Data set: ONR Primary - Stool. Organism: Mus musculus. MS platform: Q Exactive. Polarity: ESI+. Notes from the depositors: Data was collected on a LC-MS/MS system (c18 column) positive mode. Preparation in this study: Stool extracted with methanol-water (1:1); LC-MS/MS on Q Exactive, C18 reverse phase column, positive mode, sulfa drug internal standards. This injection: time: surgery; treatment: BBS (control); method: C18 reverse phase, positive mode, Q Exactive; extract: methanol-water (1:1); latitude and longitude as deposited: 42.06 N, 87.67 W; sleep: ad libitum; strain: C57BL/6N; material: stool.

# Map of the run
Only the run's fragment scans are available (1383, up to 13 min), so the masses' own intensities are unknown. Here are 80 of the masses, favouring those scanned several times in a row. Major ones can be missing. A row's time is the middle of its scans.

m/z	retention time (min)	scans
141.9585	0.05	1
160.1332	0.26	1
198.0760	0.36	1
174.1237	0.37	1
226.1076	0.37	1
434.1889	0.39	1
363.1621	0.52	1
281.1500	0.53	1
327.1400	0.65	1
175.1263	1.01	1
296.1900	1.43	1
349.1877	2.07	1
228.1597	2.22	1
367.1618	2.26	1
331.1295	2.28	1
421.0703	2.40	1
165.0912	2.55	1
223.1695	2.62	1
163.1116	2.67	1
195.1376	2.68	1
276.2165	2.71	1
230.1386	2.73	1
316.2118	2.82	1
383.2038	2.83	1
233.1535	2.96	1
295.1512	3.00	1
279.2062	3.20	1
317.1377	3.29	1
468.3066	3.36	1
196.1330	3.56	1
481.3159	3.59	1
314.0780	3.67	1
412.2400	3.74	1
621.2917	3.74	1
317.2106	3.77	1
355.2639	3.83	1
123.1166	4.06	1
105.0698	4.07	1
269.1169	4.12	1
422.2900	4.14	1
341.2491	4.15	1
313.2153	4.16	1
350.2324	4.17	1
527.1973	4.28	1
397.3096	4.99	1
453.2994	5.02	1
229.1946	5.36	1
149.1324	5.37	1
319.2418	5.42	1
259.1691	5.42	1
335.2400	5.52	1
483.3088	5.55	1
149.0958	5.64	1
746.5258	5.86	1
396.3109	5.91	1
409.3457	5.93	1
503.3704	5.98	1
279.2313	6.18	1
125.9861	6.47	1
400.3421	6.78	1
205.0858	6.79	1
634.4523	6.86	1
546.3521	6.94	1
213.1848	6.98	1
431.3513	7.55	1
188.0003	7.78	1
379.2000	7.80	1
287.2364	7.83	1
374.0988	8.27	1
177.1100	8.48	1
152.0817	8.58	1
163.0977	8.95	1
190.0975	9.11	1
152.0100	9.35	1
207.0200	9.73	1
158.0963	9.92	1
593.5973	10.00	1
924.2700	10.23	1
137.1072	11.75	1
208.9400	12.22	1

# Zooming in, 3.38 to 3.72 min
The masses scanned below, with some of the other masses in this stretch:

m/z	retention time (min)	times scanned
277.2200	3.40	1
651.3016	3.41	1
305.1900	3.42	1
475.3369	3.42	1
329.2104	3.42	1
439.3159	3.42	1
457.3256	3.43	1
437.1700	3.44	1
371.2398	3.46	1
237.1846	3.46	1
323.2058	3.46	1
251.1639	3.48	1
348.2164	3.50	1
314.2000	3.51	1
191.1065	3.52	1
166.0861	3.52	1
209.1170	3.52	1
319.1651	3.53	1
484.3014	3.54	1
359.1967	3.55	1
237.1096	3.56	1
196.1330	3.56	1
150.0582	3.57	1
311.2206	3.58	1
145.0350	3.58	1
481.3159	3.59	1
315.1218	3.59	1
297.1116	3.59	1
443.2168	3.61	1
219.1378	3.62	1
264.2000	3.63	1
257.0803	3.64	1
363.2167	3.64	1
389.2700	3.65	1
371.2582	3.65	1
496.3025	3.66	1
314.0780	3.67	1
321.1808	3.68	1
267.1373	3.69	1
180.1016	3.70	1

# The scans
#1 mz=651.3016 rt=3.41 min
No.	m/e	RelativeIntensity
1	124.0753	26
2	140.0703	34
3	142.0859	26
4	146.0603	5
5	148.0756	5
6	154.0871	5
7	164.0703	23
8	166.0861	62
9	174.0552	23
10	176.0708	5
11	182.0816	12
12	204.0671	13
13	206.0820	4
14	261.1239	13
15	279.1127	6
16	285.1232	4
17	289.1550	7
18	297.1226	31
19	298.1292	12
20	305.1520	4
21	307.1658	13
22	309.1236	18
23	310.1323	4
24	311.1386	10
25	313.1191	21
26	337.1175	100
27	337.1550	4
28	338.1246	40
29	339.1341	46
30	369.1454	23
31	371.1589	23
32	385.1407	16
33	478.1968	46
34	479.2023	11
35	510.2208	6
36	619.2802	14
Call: Likely formula C34H42N4O9 ([M+H]+, ion C34H43N4O9+). (p = 0.88).
Fragment ions:
- 510.2208 = C27H32N3O7+
- 478.1968 = C26H28N3O6+
- 385.1407 = C20H21N2O6+
- 371.1589 = C20H23N2O5+
- 369.1454 = C20H21N2O5+
- 339.1341 = C19H19N2O4+
- 338.1246 = C16H20NO7+
- 337.1550 = C20H21N2O3+
- 337.1175 = C19H17N2O4+
- 313.1191 = C17H17N2O4+
- 311.1386 = C18H19N2O3+
- 310.1323 = C21H16N3+
- 309.1236 = C18H17N2O3+
- 307.1658 = C16H23N2O4+
- 298.1292 = C14H20NO6+
- 297.1226 = C17H17N2O3+
- 289.1550 = C16H21N2O3+
- 279.1127 = C17H15N2O2+
- 261.1239 = C14H17N2O3+
- 206.0820 = C11H12NO3+
- 182.0816 = C9H12NO3+
- 176.0708 = C10H10NO2+
- 174.0552 = C10H8NO2+
- 166.0861 = C9H12NO2+
- 164.0703 = C9H10NO2+
- 154.0871 = C8H12NO2+
- 148.0756 = C9H10NO+
- 146.0603 = C9H8NO+
- 142.0859 = C7H12NO2+
- 140.0703 = C7H10NO2+
- 124.0753 = C7H10NO+

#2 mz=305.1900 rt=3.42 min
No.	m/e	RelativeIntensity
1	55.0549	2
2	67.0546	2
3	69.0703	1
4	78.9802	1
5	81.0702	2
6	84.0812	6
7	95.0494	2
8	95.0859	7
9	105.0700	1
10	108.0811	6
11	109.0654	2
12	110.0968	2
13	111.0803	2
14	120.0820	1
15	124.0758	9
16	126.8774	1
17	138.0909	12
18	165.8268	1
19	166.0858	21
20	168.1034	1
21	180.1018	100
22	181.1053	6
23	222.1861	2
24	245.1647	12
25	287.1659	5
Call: Low-mass fragments fit 95.0859 C7H11+, 84.0812 C5H10N+.

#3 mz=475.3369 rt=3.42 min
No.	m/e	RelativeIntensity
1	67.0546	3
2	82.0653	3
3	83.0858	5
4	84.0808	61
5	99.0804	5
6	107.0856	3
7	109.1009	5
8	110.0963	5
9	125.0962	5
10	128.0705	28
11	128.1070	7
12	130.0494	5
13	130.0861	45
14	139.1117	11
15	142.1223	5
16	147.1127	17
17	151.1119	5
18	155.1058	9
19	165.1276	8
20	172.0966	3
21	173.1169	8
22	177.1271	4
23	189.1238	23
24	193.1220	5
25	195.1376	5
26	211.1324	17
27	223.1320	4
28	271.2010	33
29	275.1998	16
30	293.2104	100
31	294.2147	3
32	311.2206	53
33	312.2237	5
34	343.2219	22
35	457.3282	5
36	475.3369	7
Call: Ion formula probably C24H47N2O7+. (p = 0.59).
Fragment ions:
- 475.3369 = C24H47N2O7+ (precursor)
- 457.3282 = C24H45N2O6+
- 343.2219 = C17H31N2O5+
- 311.2206 = C18H31O4+
- 271.2010 = C14H27N2O3+
- 223.1320 = C13H19O3+
- 211.1324 = C12H19O3+
- 195.1376 = C12H19O2+
- 193.1220 = C12H17O2+
- 189.1238 = C8H17N2O3+
- 177.1271 = C12H17O+
- 173.1169 = C9H17O3+
- 165.1276 = C11H17O+
- 155.1058 = C9H15O2+
- 151.1119 = C10H15O+
- 147.1127 = C6H15N2O2+
- 142.1223 = C8H16NO+
- 139.1117 = C9H15O+
- 130.0861 = C6H12NO2+
- 130.0494 = C5H8NO3+
- 128.1070 = C7H14NO+
- 128.0705 = C6H10NO2+
- 125.0962 = C8H13O+
- 110.0963 = C7H12N+
- 109.1009 = C8H13+
- 99.0804 = C6H11O+
- 84.0808 = C5H10N+
- 83.0858 = C6H11+

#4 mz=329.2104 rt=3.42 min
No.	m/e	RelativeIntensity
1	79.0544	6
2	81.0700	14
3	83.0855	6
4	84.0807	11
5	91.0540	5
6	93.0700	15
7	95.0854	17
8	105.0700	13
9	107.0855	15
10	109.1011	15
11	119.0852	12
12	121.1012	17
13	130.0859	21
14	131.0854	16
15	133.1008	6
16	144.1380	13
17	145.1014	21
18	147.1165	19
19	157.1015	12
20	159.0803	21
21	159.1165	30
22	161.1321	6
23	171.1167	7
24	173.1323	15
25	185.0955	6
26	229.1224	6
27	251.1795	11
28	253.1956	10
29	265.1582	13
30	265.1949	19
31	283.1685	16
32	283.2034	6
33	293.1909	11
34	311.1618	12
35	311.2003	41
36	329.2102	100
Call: Neutral losses: H2O to 311.2003, C2H6O to 283.1685, CH2O2 + H2O to 265.1949. Low-mass fragments fit 173.1323 C13H17+, 171.1167 C13H15+, 161.1321 C12H17+, 159.1165 C12H15+, 157.1015 C12H13+, 147.1165 C11H15+, 145.1014 C11H13+, 133.1008 C10H13+, 131.0854 C10H11+, 121.1012 C9H13+, 119.0852 C9H11+, 109.1011 C8H13+, 107.0855 C8H11+, 105.0700 C8H9+, 95.0854 C7H11+, 93.0700 C7H9+, 91.0540 C7H7+, 84.0807 C5H10N+, 83.0855 C6H11+, 81.0700 C6H9+, 79.0544 C6H7+. Often a marker: 84.0807 (lysine or pipecolate immonium); isomers are possible.

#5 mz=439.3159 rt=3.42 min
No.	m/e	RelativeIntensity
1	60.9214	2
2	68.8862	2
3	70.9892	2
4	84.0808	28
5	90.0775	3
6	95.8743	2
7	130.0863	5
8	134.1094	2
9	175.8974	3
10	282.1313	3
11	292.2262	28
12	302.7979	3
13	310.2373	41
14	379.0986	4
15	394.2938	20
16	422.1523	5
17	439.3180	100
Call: Ion formula probably C24H43N2O5+. A better scan would help confirm this. (p = 0.73).
Fragment ions:
- 439.3180 = C24H43N2O5+ (precursor)
- 394.2938 = C23H40NO4+
- 310.2373 = C18H32NO3+
- 292.2262 = C18H30NO2+
- 130.0863 = C6H12NO2+
- 84.0808 = C5H10N+

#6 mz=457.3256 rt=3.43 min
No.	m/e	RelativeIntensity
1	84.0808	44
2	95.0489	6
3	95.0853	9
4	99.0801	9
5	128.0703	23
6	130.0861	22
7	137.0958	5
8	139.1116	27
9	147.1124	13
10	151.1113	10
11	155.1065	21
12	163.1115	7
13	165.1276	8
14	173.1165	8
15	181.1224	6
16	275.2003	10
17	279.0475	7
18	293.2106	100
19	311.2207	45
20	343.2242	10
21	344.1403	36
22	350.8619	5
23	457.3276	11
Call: Ion formula probably C24H45N2O6+. A better scan would help confirm this. (p = 0.65).
Fragment ions:
- 457.3276 = C24H45N2O6+ (precursor)
- 311.2207 = C18H31O4+
- 293.2106 = C18H29O3+
- 181.1224 = C11H17O2+
- 173.1165 = C9H17O3+
- 165.1276 = C11H17O+
- 163.1115 = C11H15O+
- 155.1065 = C9H15O2+
- 151.1113 = C10H15O+
- 147.1124 = C6H15N2O2+
- 139.1116 = C9H15O+
- 137.0958 = C9H13O+
- 130.0861 = C6H12NO2+
- 128.0703 = C6H10NO2+
- 99.0801 = C6H11O+
- 95.0853 = C7H11+
- 95.0489 = C6H7O+
- 84.0808 = C5H10N+

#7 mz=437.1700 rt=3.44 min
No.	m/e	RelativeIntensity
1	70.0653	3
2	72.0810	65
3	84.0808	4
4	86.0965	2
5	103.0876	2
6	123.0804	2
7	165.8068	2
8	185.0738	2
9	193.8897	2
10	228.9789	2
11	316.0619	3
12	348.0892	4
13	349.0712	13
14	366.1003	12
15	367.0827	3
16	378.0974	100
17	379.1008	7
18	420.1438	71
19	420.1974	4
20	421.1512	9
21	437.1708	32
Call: Ion formula probably C24H25N2O6+. (p = 0.82).
Fragment ions:
- 437.1708 = C24H25N2O6+ (precursor)
- 420.1438 = C24H22NO6+
- 378.0974 = C21H16NO6+
- 349.0712 = C20H13O6+
- 72.0810 = C4H10N+

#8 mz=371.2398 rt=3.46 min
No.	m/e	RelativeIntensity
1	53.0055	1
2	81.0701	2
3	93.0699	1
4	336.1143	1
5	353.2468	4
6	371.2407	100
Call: Low-mass fragments fit 93.0699 C7H9+, 81.0701 C6H9+.

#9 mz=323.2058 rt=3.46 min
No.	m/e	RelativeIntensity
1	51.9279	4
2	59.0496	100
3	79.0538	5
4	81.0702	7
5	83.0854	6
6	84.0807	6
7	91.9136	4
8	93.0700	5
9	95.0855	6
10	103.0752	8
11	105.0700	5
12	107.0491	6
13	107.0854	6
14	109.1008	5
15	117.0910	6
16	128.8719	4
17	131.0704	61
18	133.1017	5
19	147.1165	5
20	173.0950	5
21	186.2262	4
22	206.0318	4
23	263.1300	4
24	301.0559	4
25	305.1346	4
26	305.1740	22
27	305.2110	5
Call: Likely formula C15H30O7 ([M+H]+, ion C15H31O7+). Another ion of the same compound would help confirm this. (p = 0.76).
Fragment ions:
- 147.1165 = C11H15+
- 133.1017 = C10H13+
- 131.0704 = C6H11O3+
- 117.0910 = C6H13O2+
- 109.1008 = C8H13+
- 107.0854 = C8H11+
- 107.0491 = C7H7O+
- 105.0700 = C8H9+
- 103.0752 = C5H11O2+
- 95.0855 = C7H11+
- 93.0700 = C7H9+
- 83.0854 = C6H11+
- 81.0702 = C6H9+
- 79.0538 = C6H7+
- 59.0496 = C3H7O+

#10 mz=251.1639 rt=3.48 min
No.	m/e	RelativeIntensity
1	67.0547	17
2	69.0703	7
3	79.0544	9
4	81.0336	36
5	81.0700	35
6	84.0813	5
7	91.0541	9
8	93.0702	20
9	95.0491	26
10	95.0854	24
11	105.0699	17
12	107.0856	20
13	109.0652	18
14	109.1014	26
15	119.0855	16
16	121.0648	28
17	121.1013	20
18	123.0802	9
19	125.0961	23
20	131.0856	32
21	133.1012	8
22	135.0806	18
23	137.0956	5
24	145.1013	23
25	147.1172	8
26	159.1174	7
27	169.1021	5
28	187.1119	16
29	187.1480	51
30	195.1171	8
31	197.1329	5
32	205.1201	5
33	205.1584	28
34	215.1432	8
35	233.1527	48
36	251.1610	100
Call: Neutral losses: H2O to 233.1527, 2 H2O to 215.1432, CH2O2 to 205.1584, CH2O2 + H2O to 187.1480. Low-mass fragments fit 159.1174 C12H15+, 147.1172 C11H15+, 145.1013 C11H13+, 135.0806 C9H11O+, 133.1012 C10H13+, 131.0856 C10H11+, 125.0961 C8H13O+, 123.0802 C8H11O+, 121.1013 C9H13+, 121.0648 C8H9O+, 119.0855 C9H11+, 109.1014 C8H13+, 109.0652 C7H9O+, 107.0856 C8H11+, 105.0699 C8H9+, 95.0854 C7H11+, 95.0491 C6H7O+, 93.0702 C7H9+, 91.0541 C7H7+, 84.0813 C5H10N+, 81.0700 C6H9+, 81.0336 C5H5O+, 79.0544 C6H7+, 69.0703 C5H9+, 67.0547 C5H7+. Often a marker: 91.0541 (benzyl or tropylium); isomers are possible.

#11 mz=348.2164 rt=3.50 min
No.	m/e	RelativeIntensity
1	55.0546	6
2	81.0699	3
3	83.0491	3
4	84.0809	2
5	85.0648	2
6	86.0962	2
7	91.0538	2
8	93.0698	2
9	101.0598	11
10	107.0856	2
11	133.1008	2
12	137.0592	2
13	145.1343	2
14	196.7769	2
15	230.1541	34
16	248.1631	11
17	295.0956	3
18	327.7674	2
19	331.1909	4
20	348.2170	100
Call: Ion formula probably C20H30NO4+. (p = 0.89).
Fragment ions:
- 348.2170 = C20H30NO4+ (precursor)
- 331.1909 = C20H27O4+
- 230.1541 = C15H20NO+
- 137.0592 = C8H9O2+
- 133.1008 = C10H13+
- 107.0856 = C8H11+
- 101.0598 = C5H9O2+
- 93.0698 = C7H9+
- 91.0538 = C7H7+
- 86.0962 = C5H12N+
- 85.0648 = C5H9O+
- 84.0809 = C5H10N+
- 83.0491 = C5H7O+
- 81.0699 = C6H9+
- 55.0546 = C4H7+
Candidates for C20H30NO4 [M]+, with the chance of each:
- O=C(O)CCCCCCCC=Cc1cccc[n+]1CCCCC(=O)O (in silico) (13%)
- O=C(O)CCCCCCCC=Cc1ccc[n+](CCCCC(=O)O)c1 (in silico) (4%)
- other (83%)

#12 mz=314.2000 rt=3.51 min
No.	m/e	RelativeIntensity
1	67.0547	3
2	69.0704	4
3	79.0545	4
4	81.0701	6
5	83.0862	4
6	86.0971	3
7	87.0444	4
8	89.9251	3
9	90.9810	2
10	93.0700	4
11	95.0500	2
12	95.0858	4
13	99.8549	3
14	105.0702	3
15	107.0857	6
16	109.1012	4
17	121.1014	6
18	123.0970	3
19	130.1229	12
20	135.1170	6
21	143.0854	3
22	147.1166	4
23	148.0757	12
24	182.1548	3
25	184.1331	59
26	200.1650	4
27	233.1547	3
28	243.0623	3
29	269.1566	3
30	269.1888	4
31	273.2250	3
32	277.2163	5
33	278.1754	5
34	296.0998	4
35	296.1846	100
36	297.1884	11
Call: Low-mass fragments fit 135.1170 C10H15+, 130.1229 C7H16NO+, 121.1014 C9H13+, 107.0857 C8H11+, 81.0701 C6H9+.

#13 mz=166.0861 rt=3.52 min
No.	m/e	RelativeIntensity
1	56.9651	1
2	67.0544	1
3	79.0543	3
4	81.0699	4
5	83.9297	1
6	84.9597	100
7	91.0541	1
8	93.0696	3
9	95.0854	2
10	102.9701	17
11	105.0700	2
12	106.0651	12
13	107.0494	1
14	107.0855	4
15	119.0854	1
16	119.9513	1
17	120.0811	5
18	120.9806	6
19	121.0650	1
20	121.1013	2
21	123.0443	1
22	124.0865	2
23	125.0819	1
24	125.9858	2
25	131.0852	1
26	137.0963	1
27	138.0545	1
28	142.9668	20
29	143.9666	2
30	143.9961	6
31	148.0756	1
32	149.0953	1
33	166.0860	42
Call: Likely formula C9H11NO2 ([M+H]+, ion C9H12NO2+). Much of the strong signal is not assigned to this ion.

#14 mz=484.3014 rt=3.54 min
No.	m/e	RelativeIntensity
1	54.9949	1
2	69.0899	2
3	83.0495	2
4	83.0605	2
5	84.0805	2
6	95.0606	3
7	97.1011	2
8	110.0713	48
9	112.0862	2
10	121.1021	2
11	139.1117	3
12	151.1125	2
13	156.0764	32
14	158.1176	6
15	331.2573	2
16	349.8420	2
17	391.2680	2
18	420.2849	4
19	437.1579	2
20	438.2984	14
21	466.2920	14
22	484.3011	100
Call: Likely formula C24H41N3O7 ([M+H]+, ion C24H42N3O7+). (p = 0.77). Likely class: Carboxylic acids and derivatives. A better scan would help confirm this.
Fragment ions:
- 484.3011 = C24H42N3O7+ (precursor)
- 466.2920 = C24H40N3O6+
- 420.2849 = C23H38N3O4+
- 158.1176 = C8H16NO2+
- 156.0764 = C6H10N3O2+
- 139.1117 = C9H15O+
- 112.0862 = C5H10N3+
- 110.0713 = C5H8N3+
- 97.1011 = C7H13+
- 95.0606 = C5H7N2+
- 84.0805 = C5H10N+
- 83.0605 = C4H7N2+
- 83.0495 = C5H7O+

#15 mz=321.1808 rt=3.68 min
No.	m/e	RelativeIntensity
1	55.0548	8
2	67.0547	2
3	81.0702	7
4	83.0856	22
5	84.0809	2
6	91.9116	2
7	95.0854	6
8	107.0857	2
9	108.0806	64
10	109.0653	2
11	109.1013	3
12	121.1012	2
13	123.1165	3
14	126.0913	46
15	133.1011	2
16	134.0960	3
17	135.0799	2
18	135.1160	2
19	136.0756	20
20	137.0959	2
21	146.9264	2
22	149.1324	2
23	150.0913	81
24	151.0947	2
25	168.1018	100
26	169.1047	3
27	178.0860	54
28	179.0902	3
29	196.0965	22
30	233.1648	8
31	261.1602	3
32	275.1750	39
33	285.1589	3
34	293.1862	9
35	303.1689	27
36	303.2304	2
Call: Likely formula C17H24N2O4 ([M+H]+, ion C17H25N2O4+). (p = 0.91).
Fragment ions:
- 303.1689 = C17H23N2O3+
- 293.1862 = C16H25N2O3+
- 275.1750 = C16H23N2O2+
- 233.1648 = C14H21N2O+
- 196.0965 = C10H14NO3+
- 178.0860 = C10H12NO2+
- 168.1018 = C9H14NO2+
- 150.0913 = C9H12NO+
- 136.0756 = C8H10NO+
- 126.0913 = C7H12NO+
- 108.0806 = C7H10N+
- 95.0854 = C7H11+
- 83.0856 = C6H11+
- 81.0702 = C6H9+
- 55.0548 = C4H7+

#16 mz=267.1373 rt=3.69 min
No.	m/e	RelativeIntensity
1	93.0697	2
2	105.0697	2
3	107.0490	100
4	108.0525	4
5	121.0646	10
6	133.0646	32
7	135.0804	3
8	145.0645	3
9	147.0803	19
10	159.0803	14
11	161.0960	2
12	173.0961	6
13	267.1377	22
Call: Composition C18H19O2+; not identified further. (p = 1.00).
Fragment ions:
- 267.1377 = C18H19O2+ (precursor)
- 173.0961 = C12H13O+
- 159.0803 = C11H11O+
- 147.0803 = C10H11O+
- 133.0646 = C9H9O+
- 121.0646 = C8H9O+
- 107.0490 = C7H7O+

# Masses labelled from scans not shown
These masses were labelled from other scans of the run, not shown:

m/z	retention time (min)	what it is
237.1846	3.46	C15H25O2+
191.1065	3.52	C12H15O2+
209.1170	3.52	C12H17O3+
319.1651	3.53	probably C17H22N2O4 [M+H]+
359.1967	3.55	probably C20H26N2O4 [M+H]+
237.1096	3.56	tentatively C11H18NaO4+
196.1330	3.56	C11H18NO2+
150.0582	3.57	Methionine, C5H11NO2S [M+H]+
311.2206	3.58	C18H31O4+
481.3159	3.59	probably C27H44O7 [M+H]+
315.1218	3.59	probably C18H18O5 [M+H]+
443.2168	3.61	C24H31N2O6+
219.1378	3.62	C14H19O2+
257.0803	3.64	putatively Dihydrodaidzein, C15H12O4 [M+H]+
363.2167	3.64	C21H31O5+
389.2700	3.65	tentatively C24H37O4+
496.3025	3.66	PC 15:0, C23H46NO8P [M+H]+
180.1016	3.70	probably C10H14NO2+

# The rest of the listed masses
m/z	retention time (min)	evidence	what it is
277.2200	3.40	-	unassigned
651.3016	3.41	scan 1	probably C34H42N4O9 [M+H]+
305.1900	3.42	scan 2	unassigned
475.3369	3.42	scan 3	tentatively C24H47N2O7+
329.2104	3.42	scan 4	unassigned
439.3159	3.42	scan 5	tentatively C24H43N2O5+
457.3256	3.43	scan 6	tentatively C24H45N2O6+
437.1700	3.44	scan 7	tentatively C24H25N2O6+
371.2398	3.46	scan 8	unassigned
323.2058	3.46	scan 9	probably C15H30O7 [M+H]+
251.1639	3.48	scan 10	unassigned
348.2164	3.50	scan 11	tentatively C20H30NO4+
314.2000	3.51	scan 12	unassigned
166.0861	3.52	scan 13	probably C9H11NO2 [M+H]+ (the spectrum may be mixed)
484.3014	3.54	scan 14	probably C24H41N3O7 [M+H]+
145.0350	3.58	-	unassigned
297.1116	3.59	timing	probably [M+H-H2O]+ of the molecule that gives 315.1218 (C18H18O5)
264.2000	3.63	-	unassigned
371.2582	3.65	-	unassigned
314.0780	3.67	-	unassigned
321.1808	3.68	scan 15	probably C17H24N2O4 [M+H]+
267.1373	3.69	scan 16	C18H19O2+

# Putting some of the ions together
- At 3.59 min, 2 masses probably come from one molecule, C18H18O5: 315.1218 [M+H]+ and 297.1116 [M+H-H2O]+.